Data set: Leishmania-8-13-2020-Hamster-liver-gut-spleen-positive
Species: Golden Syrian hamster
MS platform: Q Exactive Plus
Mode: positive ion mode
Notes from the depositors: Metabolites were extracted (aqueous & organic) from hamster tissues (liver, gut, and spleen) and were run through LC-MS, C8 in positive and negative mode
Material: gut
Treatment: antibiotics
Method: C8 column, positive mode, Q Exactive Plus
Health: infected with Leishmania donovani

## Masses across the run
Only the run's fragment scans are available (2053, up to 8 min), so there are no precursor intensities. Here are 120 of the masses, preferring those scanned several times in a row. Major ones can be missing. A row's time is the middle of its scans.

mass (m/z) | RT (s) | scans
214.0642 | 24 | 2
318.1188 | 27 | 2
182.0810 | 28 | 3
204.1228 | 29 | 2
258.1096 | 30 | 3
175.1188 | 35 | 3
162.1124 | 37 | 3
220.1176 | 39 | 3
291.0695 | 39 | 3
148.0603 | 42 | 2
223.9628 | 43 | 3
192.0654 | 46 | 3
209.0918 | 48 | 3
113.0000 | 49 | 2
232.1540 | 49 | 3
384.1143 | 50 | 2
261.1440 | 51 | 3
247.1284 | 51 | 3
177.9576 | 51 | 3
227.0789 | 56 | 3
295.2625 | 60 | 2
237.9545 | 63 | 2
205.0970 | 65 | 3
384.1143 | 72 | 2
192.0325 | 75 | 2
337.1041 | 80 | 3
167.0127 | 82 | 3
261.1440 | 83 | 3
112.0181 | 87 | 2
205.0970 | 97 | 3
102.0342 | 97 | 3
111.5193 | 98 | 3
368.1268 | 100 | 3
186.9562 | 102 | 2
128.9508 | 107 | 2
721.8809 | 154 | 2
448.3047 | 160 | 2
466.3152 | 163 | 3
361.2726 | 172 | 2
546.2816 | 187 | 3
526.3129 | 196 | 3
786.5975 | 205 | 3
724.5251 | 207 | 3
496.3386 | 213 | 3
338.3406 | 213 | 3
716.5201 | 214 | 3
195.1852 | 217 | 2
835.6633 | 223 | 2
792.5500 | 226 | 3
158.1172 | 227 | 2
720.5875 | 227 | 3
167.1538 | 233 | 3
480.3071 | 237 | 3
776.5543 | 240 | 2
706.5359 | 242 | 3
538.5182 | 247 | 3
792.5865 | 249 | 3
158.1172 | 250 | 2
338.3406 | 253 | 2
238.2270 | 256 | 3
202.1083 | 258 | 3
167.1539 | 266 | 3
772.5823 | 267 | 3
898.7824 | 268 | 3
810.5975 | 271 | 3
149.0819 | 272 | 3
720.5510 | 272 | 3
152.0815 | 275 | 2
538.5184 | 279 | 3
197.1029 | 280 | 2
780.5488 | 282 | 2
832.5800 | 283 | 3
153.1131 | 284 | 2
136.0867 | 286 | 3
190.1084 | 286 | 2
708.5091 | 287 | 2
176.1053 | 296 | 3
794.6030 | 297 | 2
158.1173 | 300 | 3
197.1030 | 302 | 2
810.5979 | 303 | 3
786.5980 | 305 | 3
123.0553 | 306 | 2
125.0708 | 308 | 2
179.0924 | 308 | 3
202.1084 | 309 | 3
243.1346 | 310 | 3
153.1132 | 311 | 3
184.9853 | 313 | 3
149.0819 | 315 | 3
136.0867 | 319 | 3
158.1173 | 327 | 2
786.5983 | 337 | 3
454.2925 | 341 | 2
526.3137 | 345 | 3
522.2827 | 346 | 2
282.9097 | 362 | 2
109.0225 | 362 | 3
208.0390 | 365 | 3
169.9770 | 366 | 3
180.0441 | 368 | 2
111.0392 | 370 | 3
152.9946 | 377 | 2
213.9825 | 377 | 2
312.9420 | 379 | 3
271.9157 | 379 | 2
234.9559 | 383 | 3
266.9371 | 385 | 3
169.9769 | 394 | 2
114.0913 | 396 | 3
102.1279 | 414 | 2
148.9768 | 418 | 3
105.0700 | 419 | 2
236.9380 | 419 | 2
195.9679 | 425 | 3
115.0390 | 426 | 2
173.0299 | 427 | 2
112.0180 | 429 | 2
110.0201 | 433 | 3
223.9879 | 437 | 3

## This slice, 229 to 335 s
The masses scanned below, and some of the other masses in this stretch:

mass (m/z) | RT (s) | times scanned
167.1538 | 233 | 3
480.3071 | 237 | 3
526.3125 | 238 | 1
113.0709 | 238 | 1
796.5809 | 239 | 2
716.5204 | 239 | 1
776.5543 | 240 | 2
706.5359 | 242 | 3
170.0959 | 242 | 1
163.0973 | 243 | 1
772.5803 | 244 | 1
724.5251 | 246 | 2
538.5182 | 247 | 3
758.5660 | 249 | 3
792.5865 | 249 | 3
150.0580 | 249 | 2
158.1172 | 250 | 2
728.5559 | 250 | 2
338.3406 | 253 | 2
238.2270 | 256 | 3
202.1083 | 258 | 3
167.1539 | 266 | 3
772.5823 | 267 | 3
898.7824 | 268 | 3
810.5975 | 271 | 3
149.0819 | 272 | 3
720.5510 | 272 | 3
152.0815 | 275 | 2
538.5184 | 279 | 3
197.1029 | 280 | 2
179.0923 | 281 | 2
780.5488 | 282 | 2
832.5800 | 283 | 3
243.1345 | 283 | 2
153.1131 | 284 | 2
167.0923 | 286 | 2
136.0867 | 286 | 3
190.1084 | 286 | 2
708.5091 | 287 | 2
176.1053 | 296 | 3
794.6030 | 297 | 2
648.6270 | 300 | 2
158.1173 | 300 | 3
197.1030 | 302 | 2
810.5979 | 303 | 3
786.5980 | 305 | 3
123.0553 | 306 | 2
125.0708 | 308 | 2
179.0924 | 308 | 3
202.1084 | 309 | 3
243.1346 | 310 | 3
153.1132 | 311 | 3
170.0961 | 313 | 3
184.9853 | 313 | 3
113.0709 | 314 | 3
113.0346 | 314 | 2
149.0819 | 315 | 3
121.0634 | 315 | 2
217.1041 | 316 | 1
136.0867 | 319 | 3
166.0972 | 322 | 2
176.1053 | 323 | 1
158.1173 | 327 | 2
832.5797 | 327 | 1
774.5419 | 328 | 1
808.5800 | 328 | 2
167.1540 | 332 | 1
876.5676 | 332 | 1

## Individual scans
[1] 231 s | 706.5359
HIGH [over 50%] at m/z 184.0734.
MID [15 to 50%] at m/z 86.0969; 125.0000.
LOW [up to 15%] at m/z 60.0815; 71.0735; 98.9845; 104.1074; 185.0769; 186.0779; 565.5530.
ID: Fragments are those of a phosphatidylcholine. Mass fits PC 30:0, C38H76NO8P, as [M+H]+.
Peaks:
- m/z 60.0815 C3H10N+
- m/z 86.0969 C5H12N+
- m/z 125.0000 C2H6O4P+
- m/z 184.0734 C5H15NO4P+

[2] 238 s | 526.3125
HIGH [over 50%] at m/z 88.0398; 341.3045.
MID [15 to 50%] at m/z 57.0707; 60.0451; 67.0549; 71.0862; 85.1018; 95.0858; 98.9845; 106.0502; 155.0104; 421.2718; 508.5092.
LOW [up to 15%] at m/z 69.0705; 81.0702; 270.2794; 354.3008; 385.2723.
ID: [M+H]+ of LPS 18:0, C24H48NO9P.
Peaks:
- m/z 57.0707 C4H9+
- m/z 60.0451 C2H6NO+
- m/z 67.0549 C5H7+
- m/z 69.0705 C5H9+
- m/z 71.0862 C5H11+
- m/z 81.0702 C6H9+
- m/z 85.1018 C6H13+
- m/z 88.0398 C3H6NO2+
- m/z 95.0858 C7H11+
- m/z 98.9845 H4O4P+
- m/z 106.0502 C3H8NO3+
- m/z 155.0104 C3H8O5P+
- m/z 270.2794 C17H36NO+
- m/z 341.3045 C21H41O3+
- m/z 354.3008 C21H40NO3+
- m/z 385.2723 C18H42O6P+
- m/z 421.2718 C21H42O6P+

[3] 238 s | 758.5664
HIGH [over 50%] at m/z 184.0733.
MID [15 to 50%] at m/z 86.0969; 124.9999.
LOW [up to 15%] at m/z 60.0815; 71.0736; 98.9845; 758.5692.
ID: Lipid: PC 34:2 (C42H80NO8P, [M+H]+).
Peaks:
- m/z 60.0815 C3H10N+
- m/z 86.0969 C5H12N+
- m/z 124.9999 C2H6O4P+
- m/z 184.0733 C5H15NO4P+
- m/z 758.5692 C42H81NO8P+ precursor

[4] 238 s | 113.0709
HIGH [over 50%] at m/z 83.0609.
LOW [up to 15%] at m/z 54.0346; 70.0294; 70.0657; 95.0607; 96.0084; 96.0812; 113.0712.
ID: Ion C5H9N2O+, likely [M+H]+ of C5H8N2O; structure open.
Peaks:
- m/z 54.0346 C3H4N+ (C2H5NO lost)
- m/z 70.0294 C3H4NO+ (C2H5N lost)
- m/z 83.0609 C4H7N2+ (CH2O lost)
- m/z 113.0712 C5H9N2O+ precursor

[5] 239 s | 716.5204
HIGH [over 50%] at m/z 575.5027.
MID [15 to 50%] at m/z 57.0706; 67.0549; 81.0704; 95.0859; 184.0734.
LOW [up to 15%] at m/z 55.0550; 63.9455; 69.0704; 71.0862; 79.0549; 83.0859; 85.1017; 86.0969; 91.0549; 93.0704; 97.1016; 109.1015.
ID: Composition C39H75NO8P+; not identified further. Likely class: Glycerophospholipids.
Peaks:
- m/z 55.0550 C4H7+
- m/z 57.0706 C4H9+
- m/z 67.0549 C5H7+
- m/z 69.0704 C5H9+
- m/z 71.0862 C5H11+
- m/z 79.0549 C6H7+
- m/z 81.0704 C6H9+
- m/z 83.0859 C6H11+
- m/z 85.1017 C6H13+
- m/z 86.0969 C5H12N+
- m/z 91.0549 C7H7+
- m/z 93.0704 C7H9+
- m/z 95.0859 C7H11+
- m/z 97.1016 C7H13+
- m/z 109.1015 C8H13+
- m/z 184.0734 C5H15NO4P+
- m/z 575.5027 C37H67O4+

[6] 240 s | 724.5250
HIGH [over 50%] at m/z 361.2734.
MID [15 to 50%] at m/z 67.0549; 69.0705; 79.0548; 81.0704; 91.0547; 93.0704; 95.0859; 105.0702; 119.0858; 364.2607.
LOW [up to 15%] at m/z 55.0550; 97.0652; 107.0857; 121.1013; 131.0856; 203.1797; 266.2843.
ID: [M+H]+ of PE O-36:5, C41H74NO7P.
Peaks:
- m/z 55.0550 C4H7+
- m/z 67.0549 C5H7+
- m/z 69.0705 C5H9+
- m/z 79.0548 C6H7+
- m/z 81.0704 C6H9+
- m/z 91.0547 C7H7+
- m/z 93.0704 C7H9+
- m/z 95.0859 C7H11+
- m/z 97.0652 C6H9O+
- m/z 105.0702 C8H9+
- m/z 107.0857 C8H11+
- m/z 119.0858 C9H11+
- m/z 121.1013 C9H13+
- m/z 131.0856 C10H11+
- m/z 203.1797 C15H23+
- m/z 266.2843 C18H36N+
- m/z 361.2734 C23H37O3+
- m/z 364.2607 C18H39NO4P+

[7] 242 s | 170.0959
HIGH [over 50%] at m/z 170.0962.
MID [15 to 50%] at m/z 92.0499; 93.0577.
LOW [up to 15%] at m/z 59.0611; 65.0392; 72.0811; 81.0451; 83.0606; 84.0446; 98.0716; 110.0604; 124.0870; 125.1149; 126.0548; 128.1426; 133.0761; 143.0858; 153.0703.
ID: Composition C12H12N+; not identified further. Likely class: Benzene and substituted derivatives.
Peaks:
- m/z 65.0392 C5H5+
- m/z 92.0499 C6H6N+ (C6H6 lost)
- m/z 93.0577 C6H7N+•
- m/z 153.0703 C12H9+ (NH3 lost)
- m/z 170.0962 C12H12N+ precursor

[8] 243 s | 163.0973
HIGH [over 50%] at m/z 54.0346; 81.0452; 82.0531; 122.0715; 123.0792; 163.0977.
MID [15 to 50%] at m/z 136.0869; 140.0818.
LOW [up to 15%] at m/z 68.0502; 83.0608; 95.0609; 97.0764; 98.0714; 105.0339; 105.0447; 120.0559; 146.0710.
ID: Composition C8H11N4+; not identified further.
Peaks:
- m/z 54.0346 C3H4N+
- m/z 81.0452 C4H5N2+ (C4H6N2 lost)
- m/z 95.0609 C5H7N2+ (C3H4N2 lost)
- m/z 122.0715 C6H8N3+ (C2H3N lost)
- m/z 123.0792 C6H9N3+•
- m/z 136.0869 C7H10N3+ (HCN lost)
- m/z 163.0977 C8H11N4+ precursor

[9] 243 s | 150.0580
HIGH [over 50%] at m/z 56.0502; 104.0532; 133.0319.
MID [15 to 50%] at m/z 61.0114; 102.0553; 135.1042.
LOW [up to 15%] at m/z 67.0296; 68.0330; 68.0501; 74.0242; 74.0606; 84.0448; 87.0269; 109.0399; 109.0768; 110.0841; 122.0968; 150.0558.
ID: [M+H]+ of Methionine (C5H11NO2S); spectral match. CSCCC(N)C(=O)O. Compound class: Organic acids and derivatives > Carboxylic acids and derivatives.
Peaks:
- m/z 56.0502 C3H6N+ (C2H6O2S lost)
- m/z 61.0114 C2H5S+ (C3H7NO2 lost)
- m/z 74.0242 C2H4NO2+ (C3H8S lost)
- m/z 74.0606 C3H8NO+ (C2H4OS lost)
- m/z 84.0448 C4H6NO+
- m/z 87.0269 C4H7S+ (CH5NO2 lost)
- m/z 102.0553 C4H8NO2+ (CH4S lost)
- m/z 104.0532 C4H10NS+ (CH2O2 lost)
- m/z 133.0319 C5H9O2S+ (NH3 lost)

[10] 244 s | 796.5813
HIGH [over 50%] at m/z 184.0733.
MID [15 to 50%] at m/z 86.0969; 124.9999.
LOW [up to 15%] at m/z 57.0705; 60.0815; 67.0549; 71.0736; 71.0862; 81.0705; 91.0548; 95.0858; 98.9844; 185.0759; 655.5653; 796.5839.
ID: Composition C45H83NO8P+; not identified further. Likely class: Glycerophospholipids.
Peaks:
- m/z 60.0815 C3H10N+
- m/z 86.0969 C5H12N+
- m/z 124.9999 C2H6O4P+
- m/z 184.0733 C5H15NO4P+
- m/z 655.5653 C43H75O4+
- m/z 796.5839 C45H83NO8P+ precursor

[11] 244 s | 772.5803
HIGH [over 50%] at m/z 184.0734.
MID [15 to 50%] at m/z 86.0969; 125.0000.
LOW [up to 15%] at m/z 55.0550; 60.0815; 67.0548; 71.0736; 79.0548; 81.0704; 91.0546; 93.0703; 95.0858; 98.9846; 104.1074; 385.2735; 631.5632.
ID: Composition C43H83NO8P+; not identified further. Likely class: Glycerophospholipids.
Peaks:
- m/z 60.0815 C3H10N+
- m/z 86.0969 C5H12N+
- m/z 125.0000 C2H6O4P+
- m/z 184.0734 C5H15NO4P+

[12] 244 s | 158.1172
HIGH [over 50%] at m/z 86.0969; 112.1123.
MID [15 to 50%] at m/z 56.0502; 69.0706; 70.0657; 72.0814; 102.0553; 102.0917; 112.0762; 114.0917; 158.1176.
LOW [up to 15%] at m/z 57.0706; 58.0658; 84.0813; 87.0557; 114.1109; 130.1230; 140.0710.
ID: Ion C8H16NO2+, likely [M+H]+ of C8H15NO2; structure open.
Ranked candidates for C8H15NO2 [M+H]+:
- 2-(ethenylamino)-4-methylpentanoic acid, C=CNC(CC(C)C)C(=O)O (13%)
- 2-methyl-4-(2-methylpropyl)-1,3-oxazolidin-5-one, CC(C)CC1NC(C)OC1=O (4%)
- none of these (83%)
Peaks:
- m/z 56.0502 C3H6N+
- m/z 57.0706 C4H9+
- m/z 58.0658 C3H8N+
- m/z 69.0706 C5H9+ (C3H7NO2 lost)
- m/z 70.0657 C4H8N+ (C4H8O2 lost)
- m/z 72.0814 C4H10N+ (C4H6O2 lost)
- m/z 84.0813 C5H10N+ (C3H6O2 lost)
- m/z 86.0969 C5H12N+ (C3H4O2 lost)
- m/z 102.0553 C4H8NO2+ (C4H8 lost)
- m/z 102.0917 C5H12NO+ (C3H4O lost)
- m/z 112.0762 C6H10NO+ (C2H6O lost)
- m/z 112.1123 C7H14N+ (CH2O2 lost)
- m/z 114.0917 C6H12NO+ (C2H4O lost)
- m/z 130.1230 C7H16NO+ (CO lost)
- m/z 158.1176 C8H16NO2+ precursor

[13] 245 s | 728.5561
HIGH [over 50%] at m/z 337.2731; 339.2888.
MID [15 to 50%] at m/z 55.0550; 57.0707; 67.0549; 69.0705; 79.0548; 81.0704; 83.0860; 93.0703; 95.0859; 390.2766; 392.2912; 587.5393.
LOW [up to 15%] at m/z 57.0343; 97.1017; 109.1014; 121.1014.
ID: Ion C41H79NO7P+, likely [M+H]+ of C41H78NO7P; structure open. Likely class: Glycerophospholipids.
Peaks:
- m/z 55.0550 C4H7+
- m/z 57.0343 C3H5O+
- m/z 57.0707 C4H9+
- m/z 67.0549 C5H7+
- m/z 69.0705 C5H9+
- m/z 79.0548 C6H7+
- m/z 81.0704 C6H9+
- m/z 83.0860 C6H11+
- m/z 93.0703 C7H9+
- m/z 95.0859 C7H11+
- m/z 97.1017 C7H13+
- m/z 109.1014 C8H13+
- m/z 121.1014 C9H13+
- m/z 337.2731 C21H37O3+
- m/z 339.2888 C21H39O3+
- m/z 390.2766 C20H41NO4P+
- m/z 392.2912 C24H40O4+•
- m/z 587.5393 C39H71O3+

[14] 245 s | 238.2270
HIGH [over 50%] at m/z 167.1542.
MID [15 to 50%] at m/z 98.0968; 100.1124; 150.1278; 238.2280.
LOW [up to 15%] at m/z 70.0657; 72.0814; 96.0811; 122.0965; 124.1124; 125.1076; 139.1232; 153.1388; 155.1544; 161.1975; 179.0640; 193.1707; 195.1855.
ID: Composition C14H28N3+; not identified further.
Peaks:
- m/z 70.0657 C4H8N+
- m/z 72.0814 C4H10N+
- m/z 96.0811 C6H10N+
- m/z 98.0968 C6H12N+
- m/z 100.1124 C6H14N+
- m/z 122.0965 C8H12N+
- m/z 124.1124 C8H14N+
- m/z 125.1076 C7H13N2+
- m/z 139.1232 C8H15N2+ (C6H13N lost)
- m/z 150.1278 C10H16N+ (C4H12N2 lost)
- m/z 153.1388 C9H17N2+ (C5H11N lost)
- m/z 167.1542 C10H19N2+ (C4H9N lost)
- m/z 193.1707 C12H21N2+ (C2H7N lost)
- m/z 238.2280 C14H28N3+ precursor

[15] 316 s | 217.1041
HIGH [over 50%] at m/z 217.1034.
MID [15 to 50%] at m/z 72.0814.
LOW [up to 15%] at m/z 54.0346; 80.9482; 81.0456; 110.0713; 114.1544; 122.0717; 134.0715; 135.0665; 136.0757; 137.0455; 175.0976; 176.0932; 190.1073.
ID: By mass alone: 110.0713 C5H8N3+. Possible markers: 110.0713 (histidine immonium). No confident formula. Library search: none.

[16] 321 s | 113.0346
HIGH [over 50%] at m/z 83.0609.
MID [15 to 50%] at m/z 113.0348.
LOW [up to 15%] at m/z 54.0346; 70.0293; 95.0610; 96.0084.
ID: Ion C4H5N2O2+, likely [M+H]+ of C4H4N2O2; structure open. Much of the strong signal is not assigned to this ion.

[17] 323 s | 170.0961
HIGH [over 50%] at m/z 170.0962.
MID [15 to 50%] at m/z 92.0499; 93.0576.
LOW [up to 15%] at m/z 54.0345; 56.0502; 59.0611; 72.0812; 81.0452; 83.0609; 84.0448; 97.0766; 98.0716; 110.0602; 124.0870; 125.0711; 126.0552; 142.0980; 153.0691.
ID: Composition C12H12N+; not identified further.

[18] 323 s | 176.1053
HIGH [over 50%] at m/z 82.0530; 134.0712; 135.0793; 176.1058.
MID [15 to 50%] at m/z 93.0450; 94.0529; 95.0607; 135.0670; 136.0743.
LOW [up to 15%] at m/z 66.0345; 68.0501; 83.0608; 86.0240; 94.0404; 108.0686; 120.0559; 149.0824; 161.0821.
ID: By mass alone: 134.0712 C7H8N3+, 120.0559 C6H6N3+, 86.0240 C3H4NO2+, 83.0608 C4H7N2+, 68.0501 C4H6N+, 66.0345 C4H4N+. No confident formula. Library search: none.

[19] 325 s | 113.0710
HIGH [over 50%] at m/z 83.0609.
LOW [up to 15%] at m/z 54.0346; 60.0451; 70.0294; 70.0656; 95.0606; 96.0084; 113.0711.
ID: Ion C5H9N2O+, likely [M+H]+ of C5H8N2O; structure open.
Peaks:
- m/z 54.0346 C3H4N+ (C2H5NO lost)
- m/z 70.0294 C3H4NO+ (C2H5N lost)
- m/z 83.0609 C4H7N2+ (CH2O lost)
- m/z 113.0711 C5H9N2O+ precursor

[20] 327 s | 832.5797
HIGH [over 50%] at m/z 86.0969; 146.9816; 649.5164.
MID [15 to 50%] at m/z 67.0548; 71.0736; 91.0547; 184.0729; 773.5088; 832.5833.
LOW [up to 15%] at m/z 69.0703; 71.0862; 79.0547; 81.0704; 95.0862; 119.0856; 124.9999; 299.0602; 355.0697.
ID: Ion C46H84NNaO8P+, likely [M+Na]+ of C46H84NO8P; structure open. Likely class: Glycerophospholipids.
Peaks:
- m/z 67.0548 C5H7+
- m/z 69.0703 C5H9+
- m/z 71.0862 C5H11+
- m/z 79.0547 C6H7+
- m/z 81.0704 C6H9+
- m/z 86.0969 C5H12N+
- m/z 91.0547 C7H7+
- m/z 95.0862 C7H11+
- m/z 119.0856 C9H11+
- m/z 146.9816 C2H5NaO4P+
- m/z 773.5088 C43H75NaO8P+ (C3H9N lost)
- m/z 832.5833 C46H84NNaO8P+ precursor

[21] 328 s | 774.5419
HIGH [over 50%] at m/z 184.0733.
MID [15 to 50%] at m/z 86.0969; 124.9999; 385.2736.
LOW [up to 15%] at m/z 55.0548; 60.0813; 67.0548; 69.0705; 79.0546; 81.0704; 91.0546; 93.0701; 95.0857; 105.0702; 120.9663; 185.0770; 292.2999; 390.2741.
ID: Composition C45H77NO7P+; not identified further. Likely class: Glycerophospholipids. A better scan would help confirm this.
Peaks:
- m/z 55.0548 C4H7+
- m/z 60.0813 C3H10N+
- m/z 67.0548 C5H7+
- m/z 69.0705 C5H9+
- m/z 79.0546 C6H7+
- m/z 81.0704 C6H9+
- m/z 86.0969 C5H12N+
- m/z 91.0546 C7H7+
- m/z 93.0701 C7H9+
- m/z 95.0857 C7H11+
- m/z 105.0702 C8H9+
- m/z 124.9999 C2H6O4P+
- m/z 184.0733 C5H15NO4P+
- m/z 292.2999 C20H38N+

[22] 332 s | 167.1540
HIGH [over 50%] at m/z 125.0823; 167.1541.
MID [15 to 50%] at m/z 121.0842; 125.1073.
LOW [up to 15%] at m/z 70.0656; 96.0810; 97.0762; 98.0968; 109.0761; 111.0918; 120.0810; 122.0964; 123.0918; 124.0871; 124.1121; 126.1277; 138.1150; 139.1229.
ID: Best ion formula, uncertain: C10H19N2+.

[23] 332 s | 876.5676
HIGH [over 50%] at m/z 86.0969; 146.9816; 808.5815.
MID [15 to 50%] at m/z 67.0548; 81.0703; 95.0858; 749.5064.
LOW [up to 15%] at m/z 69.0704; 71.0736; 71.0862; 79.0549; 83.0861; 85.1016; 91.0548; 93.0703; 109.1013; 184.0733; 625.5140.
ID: By mass alone: 109.1013 C8H13+, 95.0858 C7H11+, 93.0703 C7H9+, 91.0548 C7H7+, 86.0969 C5H12N+, 85.1016 C6H13+, 83.0861 C6H11+, 81.0703 C6H9+, 79.0549 C6H7+, 71.0862 C5H11+, 69.0704 C5H9+, 67.0548 C5H7+. No confident formula. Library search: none.

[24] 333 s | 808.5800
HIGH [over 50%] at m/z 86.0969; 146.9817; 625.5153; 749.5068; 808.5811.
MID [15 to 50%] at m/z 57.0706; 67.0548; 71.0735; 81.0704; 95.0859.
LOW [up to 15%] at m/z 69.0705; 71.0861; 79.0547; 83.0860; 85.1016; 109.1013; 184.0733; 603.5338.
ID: Best ion formula, uncertain: C44H84NNaO8P+. Likely class: Glycerophospholipids.
Peaks:
- m/z 57.0706 C4H9+
- m/z 67.0548 C5H7+
- m/z 69.0705 C5H9+
- m/z 71.0861 C5H11+
- m/z 79.0547 C6H7+
- m/z 81.0704 C6H9+
- m/z 83.0860 C6H11+
- m/z 85.1016 C6H13+
- m/z 86.0969 C5H12N+
- m/z 95.0859 C7H11+
- m/z 109.1013 C8H13+
- m/z 146.9817 C2H5NaO4P+
- m/z 808.5811 C44H84NNaO8P+ precursor

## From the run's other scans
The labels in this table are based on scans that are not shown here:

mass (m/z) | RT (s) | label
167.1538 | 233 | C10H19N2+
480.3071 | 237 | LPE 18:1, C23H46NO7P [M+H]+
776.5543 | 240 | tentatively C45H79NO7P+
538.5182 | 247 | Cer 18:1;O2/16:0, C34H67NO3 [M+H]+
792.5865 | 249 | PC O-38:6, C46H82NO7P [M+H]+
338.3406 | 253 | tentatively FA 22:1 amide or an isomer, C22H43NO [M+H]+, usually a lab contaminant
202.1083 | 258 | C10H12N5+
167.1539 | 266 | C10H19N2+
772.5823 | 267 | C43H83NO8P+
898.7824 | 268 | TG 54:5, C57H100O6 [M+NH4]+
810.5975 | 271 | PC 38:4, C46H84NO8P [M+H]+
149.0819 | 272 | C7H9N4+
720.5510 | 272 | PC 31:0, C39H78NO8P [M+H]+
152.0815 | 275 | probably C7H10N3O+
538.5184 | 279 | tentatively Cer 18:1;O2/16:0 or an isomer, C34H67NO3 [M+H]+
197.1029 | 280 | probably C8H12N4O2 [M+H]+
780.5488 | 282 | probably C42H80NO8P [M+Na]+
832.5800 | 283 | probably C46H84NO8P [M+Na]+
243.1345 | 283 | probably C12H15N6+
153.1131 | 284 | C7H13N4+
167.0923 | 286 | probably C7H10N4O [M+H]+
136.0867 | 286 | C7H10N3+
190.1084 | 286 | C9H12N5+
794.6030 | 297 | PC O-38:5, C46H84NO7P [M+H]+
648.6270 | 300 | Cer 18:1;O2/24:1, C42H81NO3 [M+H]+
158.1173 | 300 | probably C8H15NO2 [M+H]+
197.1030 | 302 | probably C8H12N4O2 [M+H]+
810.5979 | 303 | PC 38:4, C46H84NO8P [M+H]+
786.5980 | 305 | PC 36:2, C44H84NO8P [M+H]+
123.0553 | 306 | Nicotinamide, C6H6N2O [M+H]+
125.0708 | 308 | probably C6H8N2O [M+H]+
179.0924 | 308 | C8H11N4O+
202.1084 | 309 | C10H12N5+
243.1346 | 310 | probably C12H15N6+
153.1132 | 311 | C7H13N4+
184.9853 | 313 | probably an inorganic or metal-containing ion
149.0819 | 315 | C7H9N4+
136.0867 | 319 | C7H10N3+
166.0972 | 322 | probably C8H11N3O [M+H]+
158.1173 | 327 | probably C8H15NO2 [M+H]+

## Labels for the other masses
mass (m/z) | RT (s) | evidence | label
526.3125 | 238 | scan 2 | LPS 18:0, C24H48NO9P [M+H]+
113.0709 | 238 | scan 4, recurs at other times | probably C5H8N2O [M+H]+ (perhaps background, or a peak's tail)
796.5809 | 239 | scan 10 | C45H83NO8P+
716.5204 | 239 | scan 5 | C39H75NO8P+
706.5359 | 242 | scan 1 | PC 30:0, C38H76NO8P [M+H]+
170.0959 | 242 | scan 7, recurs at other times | C12H12N+ (perhaps background, or a peak's tail)
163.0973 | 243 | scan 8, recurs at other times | C8H11N4+ (perhaps background, or a peak's tail)
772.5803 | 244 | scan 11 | C43H83NO8P+
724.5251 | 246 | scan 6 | PE O-36:5, C41H74NO7P [M+H]+
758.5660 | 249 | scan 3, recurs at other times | PC 34:2, C42H80NO8P [M+H]+ (perhaps background, or a peak's tail)
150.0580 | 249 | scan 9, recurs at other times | putatively Methionine, C5H11NO2S [M+H]+ (perhaps background, or a peak's tail)
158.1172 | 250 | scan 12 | probably C8H15NO2 [M+H]+
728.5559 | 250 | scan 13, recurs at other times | probably C41H78NO7P [M+H]+ (perhaps background, or a peak's tail)
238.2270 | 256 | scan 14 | C14H28N3+
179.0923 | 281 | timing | probably [M+H-H2O]+ of the molecule that gives 197.1029 (C8H12N4O2)
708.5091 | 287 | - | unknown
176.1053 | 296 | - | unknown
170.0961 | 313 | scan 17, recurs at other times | probably C12H12N+ (perhaps background, or a peak's tail)
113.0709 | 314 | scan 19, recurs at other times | probably C5H8N2O [M+H]+ (perhaps background, or a peak's tail)
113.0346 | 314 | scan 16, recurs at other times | probably C4H4N2O2 [M+H]+ (the spectrum may be mixed) (perhaps background, or a peak's tail)
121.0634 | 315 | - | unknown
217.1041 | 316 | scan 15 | unknown
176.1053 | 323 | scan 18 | unknown
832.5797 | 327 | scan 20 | probably C46H84NO8P [M+Na]+
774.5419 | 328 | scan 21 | probably C45H77NO7P+
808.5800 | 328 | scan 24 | tentatively C44H84NNaO8P+
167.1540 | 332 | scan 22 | tentatively C10H19N2+
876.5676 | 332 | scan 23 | unknown

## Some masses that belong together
- At 280 s, 2 masses probably come from one molecule, C8H12N4O2: 197.1029 [M+H]+ and 179.0923 [M+H-H2O]+.